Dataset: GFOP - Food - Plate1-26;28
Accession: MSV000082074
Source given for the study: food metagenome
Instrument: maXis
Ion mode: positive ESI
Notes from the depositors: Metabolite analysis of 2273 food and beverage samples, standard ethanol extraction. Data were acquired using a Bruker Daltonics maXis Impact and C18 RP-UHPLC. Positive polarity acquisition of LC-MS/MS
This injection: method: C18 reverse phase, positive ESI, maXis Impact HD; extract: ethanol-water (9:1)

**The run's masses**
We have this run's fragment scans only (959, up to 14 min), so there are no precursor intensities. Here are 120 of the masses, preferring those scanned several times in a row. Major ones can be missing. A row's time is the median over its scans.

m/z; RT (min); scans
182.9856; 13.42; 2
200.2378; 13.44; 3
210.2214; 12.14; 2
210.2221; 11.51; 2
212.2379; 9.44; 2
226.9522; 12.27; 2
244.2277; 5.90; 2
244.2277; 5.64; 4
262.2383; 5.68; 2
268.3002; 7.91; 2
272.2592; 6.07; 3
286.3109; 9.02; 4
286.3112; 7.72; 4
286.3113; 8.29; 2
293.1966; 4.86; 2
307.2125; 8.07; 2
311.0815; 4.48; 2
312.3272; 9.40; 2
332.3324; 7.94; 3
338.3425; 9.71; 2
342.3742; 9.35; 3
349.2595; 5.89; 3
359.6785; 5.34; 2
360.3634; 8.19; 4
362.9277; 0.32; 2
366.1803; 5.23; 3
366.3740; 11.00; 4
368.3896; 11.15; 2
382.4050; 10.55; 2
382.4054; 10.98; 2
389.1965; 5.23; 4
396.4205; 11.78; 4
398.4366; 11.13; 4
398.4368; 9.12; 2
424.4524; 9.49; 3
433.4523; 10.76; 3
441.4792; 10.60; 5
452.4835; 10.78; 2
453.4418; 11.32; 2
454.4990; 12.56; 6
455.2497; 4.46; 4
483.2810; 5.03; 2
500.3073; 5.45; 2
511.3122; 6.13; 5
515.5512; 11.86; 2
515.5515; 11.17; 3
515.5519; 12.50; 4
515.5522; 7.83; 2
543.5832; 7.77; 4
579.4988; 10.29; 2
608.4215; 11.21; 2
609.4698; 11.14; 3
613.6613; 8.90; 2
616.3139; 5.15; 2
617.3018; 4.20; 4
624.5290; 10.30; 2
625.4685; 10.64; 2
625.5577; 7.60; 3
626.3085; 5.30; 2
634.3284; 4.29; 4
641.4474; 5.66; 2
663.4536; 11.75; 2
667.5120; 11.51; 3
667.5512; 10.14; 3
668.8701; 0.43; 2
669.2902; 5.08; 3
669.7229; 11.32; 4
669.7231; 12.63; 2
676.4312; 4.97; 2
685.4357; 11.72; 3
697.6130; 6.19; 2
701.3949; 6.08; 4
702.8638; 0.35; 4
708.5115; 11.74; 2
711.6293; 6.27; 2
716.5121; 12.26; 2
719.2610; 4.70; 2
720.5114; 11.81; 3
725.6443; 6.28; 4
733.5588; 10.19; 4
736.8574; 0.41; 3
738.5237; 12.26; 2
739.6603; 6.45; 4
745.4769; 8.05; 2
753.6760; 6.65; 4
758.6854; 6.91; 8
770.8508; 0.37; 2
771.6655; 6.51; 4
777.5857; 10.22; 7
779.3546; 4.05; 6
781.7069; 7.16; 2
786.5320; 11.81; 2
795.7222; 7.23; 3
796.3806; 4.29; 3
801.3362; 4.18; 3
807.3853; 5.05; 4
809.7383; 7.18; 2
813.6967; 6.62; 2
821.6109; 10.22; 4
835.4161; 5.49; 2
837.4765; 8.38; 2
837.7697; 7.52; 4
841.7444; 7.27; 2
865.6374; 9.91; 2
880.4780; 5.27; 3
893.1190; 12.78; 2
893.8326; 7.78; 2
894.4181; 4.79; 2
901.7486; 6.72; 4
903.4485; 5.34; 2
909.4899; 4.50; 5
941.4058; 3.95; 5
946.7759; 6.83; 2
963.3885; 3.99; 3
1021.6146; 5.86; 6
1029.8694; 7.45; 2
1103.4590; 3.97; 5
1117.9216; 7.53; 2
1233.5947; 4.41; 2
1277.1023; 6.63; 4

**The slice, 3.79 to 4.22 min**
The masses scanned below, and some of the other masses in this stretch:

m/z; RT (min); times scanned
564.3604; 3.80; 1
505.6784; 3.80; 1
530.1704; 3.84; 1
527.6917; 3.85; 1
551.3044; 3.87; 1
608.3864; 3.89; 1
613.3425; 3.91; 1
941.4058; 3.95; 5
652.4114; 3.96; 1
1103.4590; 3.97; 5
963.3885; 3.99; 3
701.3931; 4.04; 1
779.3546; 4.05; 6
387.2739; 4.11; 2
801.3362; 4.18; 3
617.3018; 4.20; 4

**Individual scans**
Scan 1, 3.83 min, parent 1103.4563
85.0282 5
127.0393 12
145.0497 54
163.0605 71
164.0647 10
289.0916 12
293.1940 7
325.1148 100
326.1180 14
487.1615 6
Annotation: Tentative composition C44H79O31+. Estimated probability 0.61.
Peak assignments:
  m/z 487.1615 C25H27O10+
  m/z 325.1148 C12H21O10+
  m/z 289.0916 C12H17O8+
  m/z 163.0605 C6H11O5+
  m/z 145.0497 C6H9O4+
  m/z 127.0393 C6H7O3+
  m/z 85.0282 C4H5O2+

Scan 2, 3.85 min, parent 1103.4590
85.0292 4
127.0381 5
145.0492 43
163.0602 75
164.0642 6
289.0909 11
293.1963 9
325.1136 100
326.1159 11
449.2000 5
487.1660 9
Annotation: Tentative composition C44H79O31+. Estimated probability 0.61.
Peak assignments:
  m/z 487.1660 C18H31O15+
  m/z 325.1136 C12H21O10+
  m/z 293.1963 C14H29O6+
  m/z 163.0602 C6H11O5+
  m/z 145.0492 C6H9O4+
  m/z 85.0292 C4H5O2+

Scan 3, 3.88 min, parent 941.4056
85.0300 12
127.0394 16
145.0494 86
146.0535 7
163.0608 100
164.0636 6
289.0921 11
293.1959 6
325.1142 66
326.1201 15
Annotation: [M+H]+ of C38H68O26; a weak lead is CCCCCCCCOC1OC(CO)C(O)C(O)C1OC1OC(CO)C(O)C(OC2OC(CO)C(O)C(OC3OC(CO)C(O)C(OC4OC(CO)C(O)C(O)C4O)C3O)C2O)C1O or something close to it. Estimated probability 0.52. Likely class: Fatty Acyls.
Peak assignments:
  m/z 325.1142 C12H21O10+
  m/z 293.1959 C14H29O6+
  m/z 289.0921 C12H17O8+
  m/z 163.0608 C6H11O5+
  m/z 145.0494 C6H9O4+
  m/z 127.0394 C6H7O3+

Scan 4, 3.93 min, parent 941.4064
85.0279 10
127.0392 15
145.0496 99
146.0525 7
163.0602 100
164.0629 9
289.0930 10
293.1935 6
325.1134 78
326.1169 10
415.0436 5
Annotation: [M+H]+ of C38H68O26; a weak lead is CCCCCCCCOC1OC(CO)C(O)C(O)C1OC1OC(CO)C(O)C(OC2OC(CO)C(O)C(OC3OC(CO)C(O)C(OC4OC(CO)C(O)C(O)C4O)C3O)C2O)C1O or something close to it. Estimated probability 0.52. Likely class: Fatty Acyls.
Peak assignments:
  m/z 325.1134 C12H21O10+
  m/z 289.0930 C12H17O8+
  m/z 163.0602 C6H11O5+
  m/z 145.0496 C6H9O4+
  m/z 127.0392 C6H7O3+
  m/z 85.0279 C4H5O2+

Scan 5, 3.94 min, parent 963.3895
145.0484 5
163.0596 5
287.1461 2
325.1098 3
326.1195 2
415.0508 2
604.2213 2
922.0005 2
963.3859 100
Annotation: Appears at about the same time as scan 3, and the two masses fit one molecule, C38H68O26, as [M+H]+ there and [M+Na]+ here. [M+Na]+ of C38H68O26; a weak lead is CCCCCCCCOC1OC(CO)C(O)C(O)C1OC1OC(CO)C(O)C(OC2OC(CO)C(O)C(OC3OC(CO)C(O)C(OC4OC(CO)C(O)C(O)C4O)C3O)C2O)C1O or something close to it. This ion alone may not settle the call. Estimated probability 0.51.
Peak assignments:
  m/z 963.3859 precursor
  m/z 325.1098 C10H22NaO10+
  m/z 287.1461 C12H24NaO6+
  m/z 163.0596 C6H11O5+
  m/z 145.0484 C4H10NaO4+

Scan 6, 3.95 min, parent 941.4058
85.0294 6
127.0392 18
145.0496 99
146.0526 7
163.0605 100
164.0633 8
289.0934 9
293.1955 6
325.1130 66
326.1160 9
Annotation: [M+H]+ of C38H68O26; a weak lead is CCCCCCCCOC1OC(CO)C(O)C(O)C1OC1OC(CO)C(O)C(OC2OC(CO)C(O)C(OC3OC(CO)C(O)C(OC4OC(CO)C(O)C(O)C4O)C3O)C2O)C1O or something close to it. Estimated probability 0.52. Likely class: Fatty Acyls.
Peak assignments:
  m/z 325.1130 C12H21O10+
  m/z 293.1955 C14H29O6+
  m/z 289.0934 C12H17O8+
  m/z 163.0605 C6H11O5+
  m/z 145.0496 C6H9O4+
  m/z 127.0392 C6H7O3+
  m/z 85.0294 C4H5O2+

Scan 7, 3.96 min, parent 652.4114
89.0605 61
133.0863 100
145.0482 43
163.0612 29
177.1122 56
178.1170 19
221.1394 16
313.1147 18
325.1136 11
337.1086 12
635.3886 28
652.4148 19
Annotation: Likely HO-PEG14-OH, OCCOCCOCCOCCOCCOCCOCCOCCOCCOCCOCCOCCOCCOCCO (C28H58O15, [M+NH4]+). Estimated probability 0.81. Likely class: Organooxygen compounds.
Peak assignments:
  m/z 652.4148 precursor
  m/z 635.3886 C28H59O15+ (NH3 lost)
  m/z 325.1136 C12H21O10+
  m/z 313.1147 C11H21O10+
  m/z 221.1394 C10H21O5+ (piece *CCOCCOCCOCCOCCO)
  m/z 177.1122 C8H17O4+ (piece *CCOCCOCCOCCO)
  m/z 163.0612 C6H11O5+
  m/z 133.0863 C6H13O3+ (piece *CCOCCOCCO)
  m/z 89.0605 C4H9O2+ (piece *CCOCCO)
Candidates for C28H58O15 [M+NH4]+, with the chance of each:
  HO-PEG14-OH, OCCOCCOCCOCCOCCOCCOCCOCCOCCOCCOCCOCCOCCOCCO (0.81)
  not listed (0.19)

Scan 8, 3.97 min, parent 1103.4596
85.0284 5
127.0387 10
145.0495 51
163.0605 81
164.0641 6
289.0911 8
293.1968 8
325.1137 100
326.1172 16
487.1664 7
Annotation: Tentative composition C44H79O31+. Estimated probability 0.61.
Peak assignments:
  m/z 487.1664 C18H31O15+
  m/z 325.1137 C12H21O10+
  m/z 293.1968 C14H29O6+
  m/z 289.0911 C12H17O8+
  m/z 163.0605 C6H11O5+
  m/z 145.0495 C6H9O4+
  m/z 127.0387 C6H7O3+
  m/z 85.0284 C4H5O2+

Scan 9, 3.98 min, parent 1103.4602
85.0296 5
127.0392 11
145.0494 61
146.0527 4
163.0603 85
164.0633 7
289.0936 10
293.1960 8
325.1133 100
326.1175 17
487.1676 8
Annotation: Tentative composition C44H79O31+. Estimated probability 0.61.
Peak assignments:
  m/z 487.1676 C18H31O15+
  m/z 325.1133 C12H21O10+
  m/z 293.1960 C14H29O6+
  m/z 289.0936 C12H17O8+
  m/z 163.0603 C6H11O5+
  m/z 145.0494 C6H9O4+
  m/z 127.0392 C6H7O3+

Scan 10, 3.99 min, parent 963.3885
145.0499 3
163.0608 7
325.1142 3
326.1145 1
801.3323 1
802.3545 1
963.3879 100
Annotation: Comes out with scan 3, and the two masses fit one molecule, C38H68O26, as [M+H]+ there and [M+Na]+ here. [M+Na]+ of C38H68O26; a weak lead is CCCCCCCCOC1OC(CO)C(O)C(O)C1OC1OC(CO)C(O)C(OC2OC(CO)C(O)C(OC3OC(CO)C(O)C(OC4OC(CO)C(O)C(O)C4O)C3O)C2O)C1O or something close to it. This ion alone may not settle the call. Estimated probability 0.51.
Peak assignments:
  m/z 963.3879 precursor
  m/z 325.1142 C12H21O10+
  m/z 163.0608 C6H11O5+
  m/z 145.0499 C6H9O4+

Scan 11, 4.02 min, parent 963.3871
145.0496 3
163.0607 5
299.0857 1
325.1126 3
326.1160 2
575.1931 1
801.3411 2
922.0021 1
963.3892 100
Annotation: Comes out with scan 3, and together they fit one molecule, C38H68O26, as [M+H]+ there and [M+Na]+ here. That would make the ion C38H68NaO26+.
Peak assignments:
  m/z 963.3892 precursor
  m/z 326.1160 C19H18O5+•
  m/z 163.0607 C6H11O5+
  m/z 145.0496 C6H9O4+

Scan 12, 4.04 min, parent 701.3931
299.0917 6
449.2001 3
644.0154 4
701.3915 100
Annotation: Tentative composition C30H62NaO16+. This ion alone may not settle the call.

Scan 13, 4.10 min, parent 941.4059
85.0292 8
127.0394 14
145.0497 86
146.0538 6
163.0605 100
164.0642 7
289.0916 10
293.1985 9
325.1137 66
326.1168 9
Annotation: [M+H]+ of C38H68O26; a weak lead is CCCCCCCCOC1OC(CO)C(O)C(O)C1OC1OC(CO)C(O)C(OC2OC(CO)C(O)C(OC3OC(CO)C(O)C(OC4OC(CO)C(O)C(O)C4O)C3O)C2O)C1O or something close to it. Estimated probability 0.52. Likely class: Fatty Acyls.
Peak assignments:
  m/z 325.1137 C12H21O10+
  m/z 289.0916 C12H17O8+
  m/z 163.0605 C6H11O5+
  m/z 145.0497 C6H9O4+
  m/z 127.0394 C6H7O3+
  m/z 85.0292 C4H5O2+

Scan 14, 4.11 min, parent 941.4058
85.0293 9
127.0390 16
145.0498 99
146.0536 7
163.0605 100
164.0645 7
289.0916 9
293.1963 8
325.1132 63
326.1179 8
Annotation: [M+H]+ of C38H68O26; a weak lead is CCCCCCCCOC1OC(CO)C(O)C(O)C1OC1OC(CO)C(O)C(OC2OC(CO)C(O)C(OC3OC(CO)C(O)C(OC4OC(CO)C(O)C(O)C4O)C3O)C2O)C1O or something close to it. Estimated probability 0.52. Likely class: Fatty Acyls.
Peak assignments:
  m/z 325.1132 C12H21O10+
  m/z 293.1963 C14H29O6+
  m/z 289.0916 C12H17O8+
  m/z 163.0605 C6H11O5+
  m/z 145.0498 C6H9O4+
  m/z 127.0390 C6H7O3+
  m/z 85.0293 C4H5O2+

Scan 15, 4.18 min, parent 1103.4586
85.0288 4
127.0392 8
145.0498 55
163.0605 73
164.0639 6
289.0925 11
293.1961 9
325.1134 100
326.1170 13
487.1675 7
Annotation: Tentative composition C44H79O31+. Estimated probability 0.61.
Peak assignments:
  m/z 487.1675 C18H31O15+
  m/z 325.1134 C12H21O10+
  m/z 293.1961 C14H29O6+
  m/z 289.0925 C12H17O8+
  m/z 163.0605 C6H11O5+
  m/z 145.0498 C6H9O4+
  m/z 127.0392 C6H7O3+
  m/z 85.0288 C4H5O2+

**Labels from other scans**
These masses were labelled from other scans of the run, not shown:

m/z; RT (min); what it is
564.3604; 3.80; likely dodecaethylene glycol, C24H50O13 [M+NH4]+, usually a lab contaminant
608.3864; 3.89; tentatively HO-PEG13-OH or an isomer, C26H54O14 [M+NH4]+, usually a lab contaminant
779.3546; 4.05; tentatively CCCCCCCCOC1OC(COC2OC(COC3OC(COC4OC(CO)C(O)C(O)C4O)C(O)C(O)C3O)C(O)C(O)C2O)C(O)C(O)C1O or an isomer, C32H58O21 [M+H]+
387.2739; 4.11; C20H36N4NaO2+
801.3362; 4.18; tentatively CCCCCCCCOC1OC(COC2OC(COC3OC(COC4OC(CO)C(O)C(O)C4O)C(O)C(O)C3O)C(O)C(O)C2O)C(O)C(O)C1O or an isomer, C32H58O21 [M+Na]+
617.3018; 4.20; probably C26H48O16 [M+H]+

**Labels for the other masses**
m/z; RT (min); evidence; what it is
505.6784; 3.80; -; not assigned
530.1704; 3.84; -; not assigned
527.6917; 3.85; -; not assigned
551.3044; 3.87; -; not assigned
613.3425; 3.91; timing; probably [M+Na]+ of the molecule that gives 608.3864 (tentatively HO-PEG13-OH or an isomer), usually a lab contaminant
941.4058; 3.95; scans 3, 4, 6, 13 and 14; tentatively CCCCCCCCOC1OC(CO)C(O)C(O)C1OC1OC(CO)C(O)C(OC2OC(CO)C(O)C(OC3OC(CO)C(O)C(OC4OC(CO)C(O)C(O)C4O)C3O)C2O)C1O or an isomer, C38H68O26 [M+H]+
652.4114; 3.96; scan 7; likely HO-PEG14-OH, C28H58O15 [M+NH4]+, usually a lab contaminant
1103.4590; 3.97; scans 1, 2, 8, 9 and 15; tentatively C44H79O31+
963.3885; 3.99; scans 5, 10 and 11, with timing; probably [M+Na]+ of the molecule that gives 941.4058 (C38H68O26)
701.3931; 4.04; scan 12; tentatively C30H62NaO16+

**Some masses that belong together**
- At 3.89 min, 2 masses probably come from one molecule, tentatively HO-PEG13-OH or an isomer (C26H54O14), usually a lab contaminant: 608.3864 [M+NH4]+ and 613.3425 [M+Na]+.
- At 3.95 min, 2 masses probably come from one molecule, tentatively CCCCCCCCOC1OC(CO)C(O)C(O)C1OC1OC(CO)C(O)C(OC2OC(CO)C(O)C(OC3OC(CO)C(O)C(OC4OC(CO)C(O)C(O)C4O)C3O)C2O)C1O or an isomer (C38H68O26): 941.4058 [M+H]+ and 963.3885 [M+Na]+.